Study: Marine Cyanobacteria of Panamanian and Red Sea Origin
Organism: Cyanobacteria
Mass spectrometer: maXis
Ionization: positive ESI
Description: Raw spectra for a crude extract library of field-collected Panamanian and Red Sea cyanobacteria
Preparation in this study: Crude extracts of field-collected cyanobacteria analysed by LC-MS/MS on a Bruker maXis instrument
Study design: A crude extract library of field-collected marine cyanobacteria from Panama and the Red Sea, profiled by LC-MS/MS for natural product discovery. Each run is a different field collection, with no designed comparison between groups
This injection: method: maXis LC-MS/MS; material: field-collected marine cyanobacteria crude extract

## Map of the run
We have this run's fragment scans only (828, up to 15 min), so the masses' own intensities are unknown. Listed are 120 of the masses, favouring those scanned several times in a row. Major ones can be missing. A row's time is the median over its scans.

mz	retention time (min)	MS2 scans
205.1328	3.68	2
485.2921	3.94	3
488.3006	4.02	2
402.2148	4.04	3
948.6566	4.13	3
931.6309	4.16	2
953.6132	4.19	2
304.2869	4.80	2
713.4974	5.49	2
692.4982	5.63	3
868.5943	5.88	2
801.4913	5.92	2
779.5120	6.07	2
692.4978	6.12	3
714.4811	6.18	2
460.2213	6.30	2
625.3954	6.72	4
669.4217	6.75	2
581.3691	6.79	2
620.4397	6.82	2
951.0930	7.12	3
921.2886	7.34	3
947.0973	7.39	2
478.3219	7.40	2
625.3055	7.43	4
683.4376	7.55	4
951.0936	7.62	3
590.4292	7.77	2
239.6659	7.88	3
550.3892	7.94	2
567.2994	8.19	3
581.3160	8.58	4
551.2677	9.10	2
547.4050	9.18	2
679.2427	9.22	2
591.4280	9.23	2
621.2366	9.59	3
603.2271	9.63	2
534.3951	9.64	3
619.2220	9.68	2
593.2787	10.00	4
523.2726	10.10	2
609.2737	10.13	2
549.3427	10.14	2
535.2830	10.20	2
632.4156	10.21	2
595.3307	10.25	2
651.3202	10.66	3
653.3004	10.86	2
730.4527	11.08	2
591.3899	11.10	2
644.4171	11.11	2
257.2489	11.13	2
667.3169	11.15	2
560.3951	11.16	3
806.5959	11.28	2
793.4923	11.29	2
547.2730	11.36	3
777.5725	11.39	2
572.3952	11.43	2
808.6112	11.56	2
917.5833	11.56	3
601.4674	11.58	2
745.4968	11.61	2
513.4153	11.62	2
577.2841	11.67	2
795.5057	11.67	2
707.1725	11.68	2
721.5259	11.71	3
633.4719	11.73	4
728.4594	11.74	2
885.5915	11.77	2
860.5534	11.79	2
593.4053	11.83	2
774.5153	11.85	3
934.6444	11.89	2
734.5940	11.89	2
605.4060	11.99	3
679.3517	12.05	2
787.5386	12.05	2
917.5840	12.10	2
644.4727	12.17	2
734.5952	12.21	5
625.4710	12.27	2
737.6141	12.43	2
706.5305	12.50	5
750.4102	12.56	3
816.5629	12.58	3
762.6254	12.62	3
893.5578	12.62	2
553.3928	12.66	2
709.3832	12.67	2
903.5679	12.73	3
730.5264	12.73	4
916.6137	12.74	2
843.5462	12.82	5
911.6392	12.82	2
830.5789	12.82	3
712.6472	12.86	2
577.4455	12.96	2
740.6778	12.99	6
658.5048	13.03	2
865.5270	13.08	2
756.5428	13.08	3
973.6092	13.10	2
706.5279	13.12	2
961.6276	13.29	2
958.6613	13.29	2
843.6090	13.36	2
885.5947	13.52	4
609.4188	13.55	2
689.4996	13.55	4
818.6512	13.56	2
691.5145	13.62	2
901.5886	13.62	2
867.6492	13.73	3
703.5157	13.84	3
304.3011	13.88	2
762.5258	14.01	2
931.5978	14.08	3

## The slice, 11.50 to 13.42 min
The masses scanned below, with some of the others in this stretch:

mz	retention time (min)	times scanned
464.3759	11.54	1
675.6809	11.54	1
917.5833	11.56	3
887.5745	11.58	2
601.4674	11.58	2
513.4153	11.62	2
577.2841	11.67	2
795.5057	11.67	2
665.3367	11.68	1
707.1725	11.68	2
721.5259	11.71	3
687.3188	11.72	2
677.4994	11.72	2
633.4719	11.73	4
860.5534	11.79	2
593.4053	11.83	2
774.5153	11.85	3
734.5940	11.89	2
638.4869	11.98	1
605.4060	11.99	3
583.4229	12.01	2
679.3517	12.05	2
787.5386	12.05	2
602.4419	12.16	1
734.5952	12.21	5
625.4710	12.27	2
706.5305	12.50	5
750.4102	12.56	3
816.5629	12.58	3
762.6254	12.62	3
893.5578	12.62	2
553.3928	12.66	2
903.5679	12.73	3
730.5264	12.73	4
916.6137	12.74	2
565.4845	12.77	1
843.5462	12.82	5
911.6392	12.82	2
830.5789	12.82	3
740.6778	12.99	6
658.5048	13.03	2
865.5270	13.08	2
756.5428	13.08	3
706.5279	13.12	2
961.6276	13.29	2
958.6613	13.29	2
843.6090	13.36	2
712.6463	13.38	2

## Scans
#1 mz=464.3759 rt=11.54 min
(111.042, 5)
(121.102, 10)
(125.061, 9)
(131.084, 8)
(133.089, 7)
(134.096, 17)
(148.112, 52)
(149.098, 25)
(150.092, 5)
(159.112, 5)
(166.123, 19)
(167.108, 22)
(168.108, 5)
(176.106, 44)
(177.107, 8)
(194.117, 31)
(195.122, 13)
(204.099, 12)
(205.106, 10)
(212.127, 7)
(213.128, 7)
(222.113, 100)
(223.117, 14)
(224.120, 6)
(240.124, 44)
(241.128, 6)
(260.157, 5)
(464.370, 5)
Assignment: Composition C28H50NO4+; not identified further.
Assigned peaks:
464.370: C28H50NO4+ precursor
240.124: C12H18NO4+
222.113: C12H16NO3+
213.128: C15H17O+
212.127: C11H18NO3+
194.117: C11H16NO2+
176.106: C11H14NO+
167.108: C10H15O2+
166.123: C10H16NO+
150.092: C9H12NO+
149.098: C10H13O+
148.112: C10H14N+
134.096: C9H12N+
131.084: C10H11+
125.061: C7H9O2+
121.102: C9H13+

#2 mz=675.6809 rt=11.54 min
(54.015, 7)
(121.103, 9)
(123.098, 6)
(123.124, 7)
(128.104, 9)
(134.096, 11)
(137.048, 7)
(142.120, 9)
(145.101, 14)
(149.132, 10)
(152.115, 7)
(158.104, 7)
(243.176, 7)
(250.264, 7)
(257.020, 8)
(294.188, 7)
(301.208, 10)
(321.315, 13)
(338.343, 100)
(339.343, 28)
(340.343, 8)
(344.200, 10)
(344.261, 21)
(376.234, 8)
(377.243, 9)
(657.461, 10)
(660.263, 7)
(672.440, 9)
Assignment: Composition C44H87N2O2+; not identified further. A better scan would help confirm this.
Assigned peaks:
338.343: C22H44NO+
321.315: C22H41O+
243.176: C17H23O+
149.132: C11H17+
145.101: C11H13+
134.096: C9H12N+

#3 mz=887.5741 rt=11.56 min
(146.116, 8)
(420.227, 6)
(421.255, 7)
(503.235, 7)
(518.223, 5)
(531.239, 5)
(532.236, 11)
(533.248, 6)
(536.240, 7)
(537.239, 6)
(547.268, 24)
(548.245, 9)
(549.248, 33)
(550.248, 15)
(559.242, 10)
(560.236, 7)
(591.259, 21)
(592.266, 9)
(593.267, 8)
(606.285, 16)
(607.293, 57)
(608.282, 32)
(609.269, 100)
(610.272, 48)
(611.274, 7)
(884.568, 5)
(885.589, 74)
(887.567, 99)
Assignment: Best ion formula, uncertain: C55H75N4O6+. A better scan would help confirm this.
Assigned peaks:
887.567: C55H75N4O6+ precursor
609.269: C35H37N4O6+
608.282: C36H38N3O6+
607.293: C36H39N4O5+
606.285: C38H40NO6+
593.267: C36H37N2O6+
592.266: C37H38NO6+
591.259: C35H35N4O5+
559.242: C37H35O5+
549.248: C33H33N4O4+
548.245: C35H34NO5+
547.268: C34H35N4O3+
537.239: C33H33N2O5+
536.240: C34H34NO5+
533.248: C34H33N2O4+
531.239: C33H31N4O3+
420.227: C25H30N3O3+

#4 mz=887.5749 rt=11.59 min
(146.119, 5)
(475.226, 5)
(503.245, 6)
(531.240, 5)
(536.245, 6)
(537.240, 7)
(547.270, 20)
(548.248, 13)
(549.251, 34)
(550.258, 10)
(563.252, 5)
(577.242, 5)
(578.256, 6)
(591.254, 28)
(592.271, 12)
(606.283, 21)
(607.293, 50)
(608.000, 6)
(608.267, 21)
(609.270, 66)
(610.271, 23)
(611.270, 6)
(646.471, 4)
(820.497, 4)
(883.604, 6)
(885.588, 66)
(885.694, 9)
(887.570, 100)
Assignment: Best ion formula, uncertain: C55H75N4O6+. A better scan would help confirm this.
Assigned peaks:
887.570: C55H75N4O6+ precursor
820.497: C54H66N3O4+
646.471: C44H60N3O+
609.270: C35H37N4O6+
607.293: C36H39N4O5+
606.283: C38H40NO6+
592.271: C37H38NO6+
578.256: C36H36NO6+
577.242: C34H33N4O5+
563.252: C35H35N2O5+
550.258: C35H36NO5+
549.251: C33H33N4O4+
547.270: C34H35N4O3+
537.240: C33H33N2O5+
536.245: C34H34NO5+
531.240: C33H31N4O3+
146.119: C7H16NO2+

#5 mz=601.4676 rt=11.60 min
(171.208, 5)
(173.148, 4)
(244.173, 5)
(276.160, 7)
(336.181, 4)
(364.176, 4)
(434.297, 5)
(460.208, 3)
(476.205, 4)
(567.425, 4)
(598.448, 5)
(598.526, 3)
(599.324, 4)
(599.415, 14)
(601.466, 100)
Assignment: Best ion formula, uncertain: C32H66NaO8+. Another ion of the same compound would help confirm this.

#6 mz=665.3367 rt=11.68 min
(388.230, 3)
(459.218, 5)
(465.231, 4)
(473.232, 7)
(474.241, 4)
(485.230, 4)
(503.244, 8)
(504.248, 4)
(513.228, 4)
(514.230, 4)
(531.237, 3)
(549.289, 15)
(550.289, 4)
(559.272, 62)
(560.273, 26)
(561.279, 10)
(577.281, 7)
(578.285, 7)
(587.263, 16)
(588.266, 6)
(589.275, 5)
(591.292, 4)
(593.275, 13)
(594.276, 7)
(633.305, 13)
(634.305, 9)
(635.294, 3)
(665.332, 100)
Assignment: Ion C39H45N4O6+, likely [M+H]+ of C39H44N4O6; structure open.
Assigned peaks:
665.332: C39H45N4O6+ precursor
633.305: C38H41N4O5+ (loss of CH4O)
594.276: C39H36N3O3+
593.275: C35H37N4O5+ (loss of C4H8O)
587.263: C36H35N4O4+
577.281: C35H37N4O4+ (loss of C4H8O2)
559.272: C35H35N4O3+
549.289: C34H37N4O3+
514.230: C30H32N3O5+
513.228: C32H33O6+
388.230: C26H30NO2+

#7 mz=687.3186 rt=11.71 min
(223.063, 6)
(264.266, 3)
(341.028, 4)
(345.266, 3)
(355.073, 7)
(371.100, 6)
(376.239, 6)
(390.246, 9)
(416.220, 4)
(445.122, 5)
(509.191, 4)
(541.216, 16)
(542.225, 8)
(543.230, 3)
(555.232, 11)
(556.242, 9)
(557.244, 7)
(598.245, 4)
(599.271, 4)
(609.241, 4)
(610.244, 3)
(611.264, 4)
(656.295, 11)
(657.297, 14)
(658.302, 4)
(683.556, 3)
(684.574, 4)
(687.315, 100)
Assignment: Comes out with scan 6, and together they fit one molecule, C39H44N4O6, as [M+H]+ there and [M+Na]+ here. That would make the ion C39H44N4NaO6+.
Assigned peaks:
687.315: C39H44N4NaO6+ precursor
445.122: C28H17N2O4+
390.246: C26H32NO2+

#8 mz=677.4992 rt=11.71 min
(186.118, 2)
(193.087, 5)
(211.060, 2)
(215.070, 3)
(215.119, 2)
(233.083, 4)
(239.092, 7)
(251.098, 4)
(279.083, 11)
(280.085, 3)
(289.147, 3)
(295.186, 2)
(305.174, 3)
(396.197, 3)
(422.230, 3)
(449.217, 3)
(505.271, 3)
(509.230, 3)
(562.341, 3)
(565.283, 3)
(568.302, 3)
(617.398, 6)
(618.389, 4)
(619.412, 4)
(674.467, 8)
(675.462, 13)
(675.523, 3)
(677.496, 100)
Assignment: Best ion formula, uncertain: C38H70NaO8+. Another ion of the same compound would help confirm this.

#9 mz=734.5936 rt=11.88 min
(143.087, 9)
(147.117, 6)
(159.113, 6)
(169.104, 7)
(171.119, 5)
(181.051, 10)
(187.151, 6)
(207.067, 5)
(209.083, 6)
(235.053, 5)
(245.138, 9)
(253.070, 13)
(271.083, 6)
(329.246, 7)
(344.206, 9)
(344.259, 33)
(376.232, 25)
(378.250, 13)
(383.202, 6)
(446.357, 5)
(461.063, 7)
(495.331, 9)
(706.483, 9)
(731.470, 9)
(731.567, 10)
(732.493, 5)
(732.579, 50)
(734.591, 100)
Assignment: Best ion formula, uncertain: C42H81NNaO7+. Another ion of the same compound would help confirm this.
Assigned peaks:
734.591: C42H81NNaO7+ precursor
495.331: C26H48NaO7+
446.357: C26H49NNaO3+
378.250: C18H36NO7+
207.067: C11H11O4+
181.051: C9H9O4+
147.117: C11H15+
143.087: C11H11+

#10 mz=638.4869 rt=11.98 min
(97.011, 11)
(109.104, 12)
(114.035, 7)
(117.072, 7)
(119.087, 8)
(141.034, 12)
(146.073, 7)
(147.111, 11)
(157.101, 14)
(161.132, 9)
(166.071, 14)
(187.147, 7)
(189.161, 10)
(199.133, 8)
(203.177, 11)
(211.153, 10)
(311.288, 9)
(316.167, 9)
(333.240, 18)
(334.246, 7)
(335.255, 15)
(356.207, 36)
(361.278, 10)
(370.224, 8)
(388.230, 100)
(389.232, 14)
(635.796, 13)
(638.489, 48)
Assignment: Best ion formula, uncertain: C41H65O5+. What was isolated is the M+1 isotope of that ion.

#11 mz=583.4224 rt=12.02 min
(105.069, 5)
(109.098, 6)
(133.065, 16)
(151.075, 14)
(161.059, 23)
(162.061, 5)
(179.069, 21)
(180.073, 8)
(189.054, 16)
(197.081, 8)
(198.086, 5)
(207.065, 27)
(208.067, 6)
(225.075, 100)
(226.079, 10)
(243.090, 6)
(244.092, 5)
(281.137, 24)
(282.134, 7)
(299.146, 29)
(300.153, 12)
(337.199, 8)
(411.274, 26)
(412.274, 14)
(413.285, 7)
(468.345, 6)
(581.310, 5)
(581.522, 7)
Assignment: Ion C33H59O8+, likely [M+H]+ of C33H58O8; structure open. Another ion of the same compound would help confirm this.
Assigned peaks:
413.285: C23H41O6+
411.274: C23H39O6+
337.199: C19H29O5+
281.137: C15H21O5+
225.075: C11H13O5+
207.065: C11H11O4+
197.081: C10H13O4+
189.054: C11H9O3+
179.069: C10H11O3+
161.059: C10H9O2+
151.075: C9H11O2+
133.065: C9H9O+
105.069: C8H9+

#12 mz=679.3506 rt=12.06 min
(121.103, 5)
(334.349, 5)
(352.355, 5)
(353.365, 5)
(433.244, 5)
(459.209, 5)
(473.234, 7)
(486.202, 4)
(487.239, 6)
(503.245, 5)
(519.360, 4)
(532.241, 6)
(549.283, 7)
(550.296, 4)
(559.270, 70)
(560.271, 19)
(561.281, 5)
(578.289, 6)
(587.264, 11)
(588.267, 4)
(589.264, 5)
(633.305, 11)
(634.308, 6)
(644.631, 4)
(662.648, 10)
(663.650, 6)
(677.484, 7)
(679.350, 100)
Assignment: Best ion formula, uncertain: C40H47N4O6+. A better scan would help confirm this.
Assigned peaks:
679.350: C40H47N4O6+ precursor
633.305: C38H41N4O5+ (loss of C2H6O)
578.289: C37H40NO5+
559.270: C35H35N4O3+
549.283: C34H37N4O3+
519.360: C38H47O+
459.209: C31H27N2O2+
121.103: C9H13+

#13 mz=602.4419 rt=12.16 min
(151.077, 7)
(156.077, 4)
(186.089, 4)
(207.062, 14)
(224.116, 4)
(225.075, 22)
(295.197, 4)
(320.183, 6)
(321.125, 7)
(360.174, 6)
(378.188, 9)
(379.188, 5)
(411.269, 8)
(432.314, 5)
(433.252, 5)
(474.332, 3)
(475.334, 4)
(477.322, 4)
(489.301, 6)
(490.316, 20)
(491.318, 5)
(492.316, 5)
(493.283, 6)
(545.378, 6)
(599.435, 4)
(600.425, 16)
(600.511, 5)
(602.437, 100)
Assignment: Best ion formula, uncertain: C36H60NO6+. Another ion of the same compound would help confirm this.

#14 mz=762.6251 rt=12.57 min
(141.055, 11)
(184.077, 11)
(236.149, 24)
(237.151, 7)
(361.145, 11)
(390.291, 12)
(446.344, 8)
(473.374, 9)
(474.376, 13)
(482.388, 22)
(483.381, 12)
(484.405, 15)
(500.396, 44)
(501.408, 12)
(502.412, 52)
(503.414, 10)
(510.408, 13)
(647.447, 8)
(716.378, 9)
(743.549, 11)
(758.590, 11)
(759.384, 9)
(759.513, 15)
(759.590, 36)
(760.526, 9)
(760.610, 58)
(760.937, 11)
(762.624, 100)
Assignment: Best ion formula, uncertain: C44H85NNaO7+. Another ion of the same compound would help confirm this.
Assigned peaks:
762.624: C44H85NNaO7+ precursor
510.408: C28H57NNaO5+
502.412: C28H56NO6+
484.405: C28H54NO5+
482.388: C28H52NO5+
474.376: C26H52NO6+
446.344: C24H48NO6+
236.149: C10H22NO5+
184.077: C12H10NO+
141.055: C7H9O3+

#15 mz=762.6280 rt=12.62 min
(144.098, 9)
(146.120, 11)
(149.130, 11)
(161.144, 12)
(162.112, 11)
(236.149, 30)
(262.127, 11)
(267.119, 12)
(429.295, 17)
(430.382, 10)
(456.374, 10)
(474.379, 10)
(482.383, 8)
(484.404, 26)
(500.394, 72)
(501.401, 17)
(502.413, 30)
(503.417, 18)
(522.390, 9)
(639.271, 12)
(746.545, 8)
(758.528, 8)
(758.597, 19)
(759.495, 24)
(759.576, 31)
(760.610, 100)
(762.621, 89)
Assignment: Best ion formula, uncertain: C44H85NNaO7+. Another ion of the same compound would help confirm this.
Assigned peaks:
762.621: C44H85NNaO7+ precursor
502.413: C28H56NO6+
484.404: C28H54NO5+
474.379: C26H52NO6+
236.149: C10H22NO5+
162.112: C7H16NO3+

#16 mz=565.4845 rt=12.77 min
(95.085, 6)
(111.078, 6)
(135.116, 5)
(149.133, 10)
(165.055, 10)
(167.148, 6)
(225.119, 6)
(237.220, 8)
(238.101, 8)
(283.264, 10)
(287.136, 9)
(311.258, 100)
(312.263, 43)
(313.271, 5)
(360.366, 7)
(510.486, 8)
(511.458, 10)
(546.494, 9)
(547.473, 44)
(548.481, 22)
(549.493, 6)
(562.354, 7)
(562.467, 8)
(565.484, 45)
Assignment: Ion C35H65O5+, likely [M+H]+ of C35H64O5; structure open.
Assigned peaks:
565.484: C35H65O5+ precursor
547.473: C35H63O4+ (loss of H2O)
313.271: C19H37O3+
311.258: C19H35O3+
283.264: C18H35O2+
237.220: C16H29O+
165.055: C9H9O3+
149.133: C11H17+
135.116: C10H15+
95.085: C7H11+

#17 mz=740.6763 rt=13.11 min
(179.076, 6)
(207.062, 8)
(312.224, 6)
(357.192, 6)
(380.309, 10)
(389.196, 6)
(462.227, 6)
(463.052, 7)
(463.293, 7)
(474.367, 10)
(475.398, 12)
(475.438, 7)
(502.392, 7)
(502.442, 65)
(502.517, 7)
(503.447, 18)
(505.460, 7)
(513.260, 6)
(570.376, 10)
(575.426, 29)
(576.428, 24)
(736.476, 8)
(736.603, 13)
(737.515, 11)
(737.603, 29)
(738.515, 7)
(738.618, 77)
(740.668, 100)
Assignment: Best ion formula, uncertain: C45H90NO6+.

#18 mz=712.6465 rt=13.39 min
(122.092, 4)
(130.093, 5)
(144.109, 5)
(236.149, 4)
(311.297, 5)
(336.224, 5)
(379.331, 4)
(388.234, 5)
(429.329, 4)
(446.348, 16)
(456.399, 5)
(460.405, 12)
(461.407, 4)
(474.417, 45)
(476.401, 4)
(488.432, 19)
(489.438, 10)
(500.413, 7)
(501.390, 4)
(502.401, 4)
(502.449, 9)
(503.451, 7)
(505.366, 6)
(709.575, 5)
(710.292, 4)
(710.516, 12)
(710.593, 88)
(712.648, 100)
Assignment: Best ion formula, uncertain: C43H86NO6+.
Assigned peaks:
712.648: C43H86NO6+ precursor
502.449: C29H60NO5+
488.432: C28H58NO5+
474.417: C27H56NO5+
460.405: C26H54NO5+
446.348: C24H48NO6+
311.297: C20H39O2+
236.149: C10H22NO5+

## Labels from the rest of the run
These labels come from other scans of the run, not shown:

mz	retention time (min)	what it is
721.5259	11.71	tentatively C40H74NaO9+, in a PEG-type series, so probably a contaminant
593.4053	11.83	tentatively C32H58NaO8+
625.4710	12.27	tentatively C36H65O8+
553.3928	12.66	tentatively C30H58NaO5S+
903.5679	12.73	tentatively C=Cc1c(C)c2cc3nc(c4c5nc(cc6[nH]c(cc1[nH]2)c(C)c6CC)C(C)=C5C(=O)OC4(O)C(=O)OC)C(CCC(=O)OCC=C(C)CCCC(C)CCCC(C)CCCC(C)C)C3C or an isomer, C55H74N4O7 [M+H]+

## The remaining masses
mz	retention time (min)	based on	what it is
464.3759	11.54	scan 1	C28H50NO4+
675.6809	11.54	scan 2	probably C44H87N2O2+
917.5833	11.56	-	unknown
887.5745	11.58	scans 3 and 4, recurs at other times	tentatively C55H75N4O6+ (perhaps background, or a peak's tail)
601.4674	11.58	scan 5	tentatively C32H66NaO8+, in a PEG-type series, so probably a contaminant
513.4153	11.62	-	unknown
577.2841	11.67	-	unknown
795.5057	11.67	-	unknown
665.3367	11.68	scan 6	probably C39H44N4O6 [M+H]+
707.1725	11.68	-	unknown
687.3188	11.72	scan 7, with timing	probably [M+Na]+ of the molecule that gives 665.3367 (C39H44N4O6)
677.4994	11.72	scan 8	tentatively C38H70NaO8+, in a PEG-type series, so probably a contaminant
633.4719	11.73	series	probably an ethoxylated polymer, one of a series 44.026 Da apart in neutral mass
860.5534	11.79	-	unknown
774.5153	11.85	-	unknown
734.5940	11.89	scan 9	tentatively C42H81NNaO7+
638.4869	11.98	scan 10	perhaps an isotope peak of C41H65O5+
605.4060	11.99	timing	probably [M+Na]+ of the molecule that gives 583.4229 (C33H58O8)
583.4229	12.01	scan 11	probably C33H58O8 [M+H]+
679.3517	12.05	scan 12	tentatively C40H47N4O6+
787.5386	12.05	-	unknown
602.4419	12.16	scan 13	tentatively C36H60NO6+
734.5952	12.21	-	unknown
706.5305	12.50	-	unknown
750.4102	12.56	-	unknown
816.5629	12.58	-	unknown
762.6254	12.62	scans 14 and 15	tentatively C44H85NNaO7+
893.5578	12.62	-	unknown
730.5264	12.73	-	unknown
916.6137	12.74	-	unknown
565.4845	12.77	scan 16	probably C35H64O5 [M+H]+
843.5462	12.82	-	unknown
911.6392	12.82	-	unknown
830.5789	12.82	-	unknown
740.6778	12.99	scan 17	tentatively C45H90NO6+
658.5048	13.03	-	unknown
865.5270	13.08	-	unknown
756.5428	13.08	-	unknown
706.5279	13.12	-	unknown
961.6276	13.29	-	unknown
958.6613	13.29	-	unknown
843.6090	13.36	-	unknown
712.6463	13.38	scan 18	tentatively C43H86NO6+

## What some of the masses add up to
- At 11.68 min, 2 masses probably come from one molecule, C39H44N4O6: 665.3367 [M+H]+ and 687.3188 [M+Na]+.
- At 12.01 min, 2 masses probably come from one molecule, C33H58O8: 583.4229 [M+H]+ and 605.4060 [M+Na]+.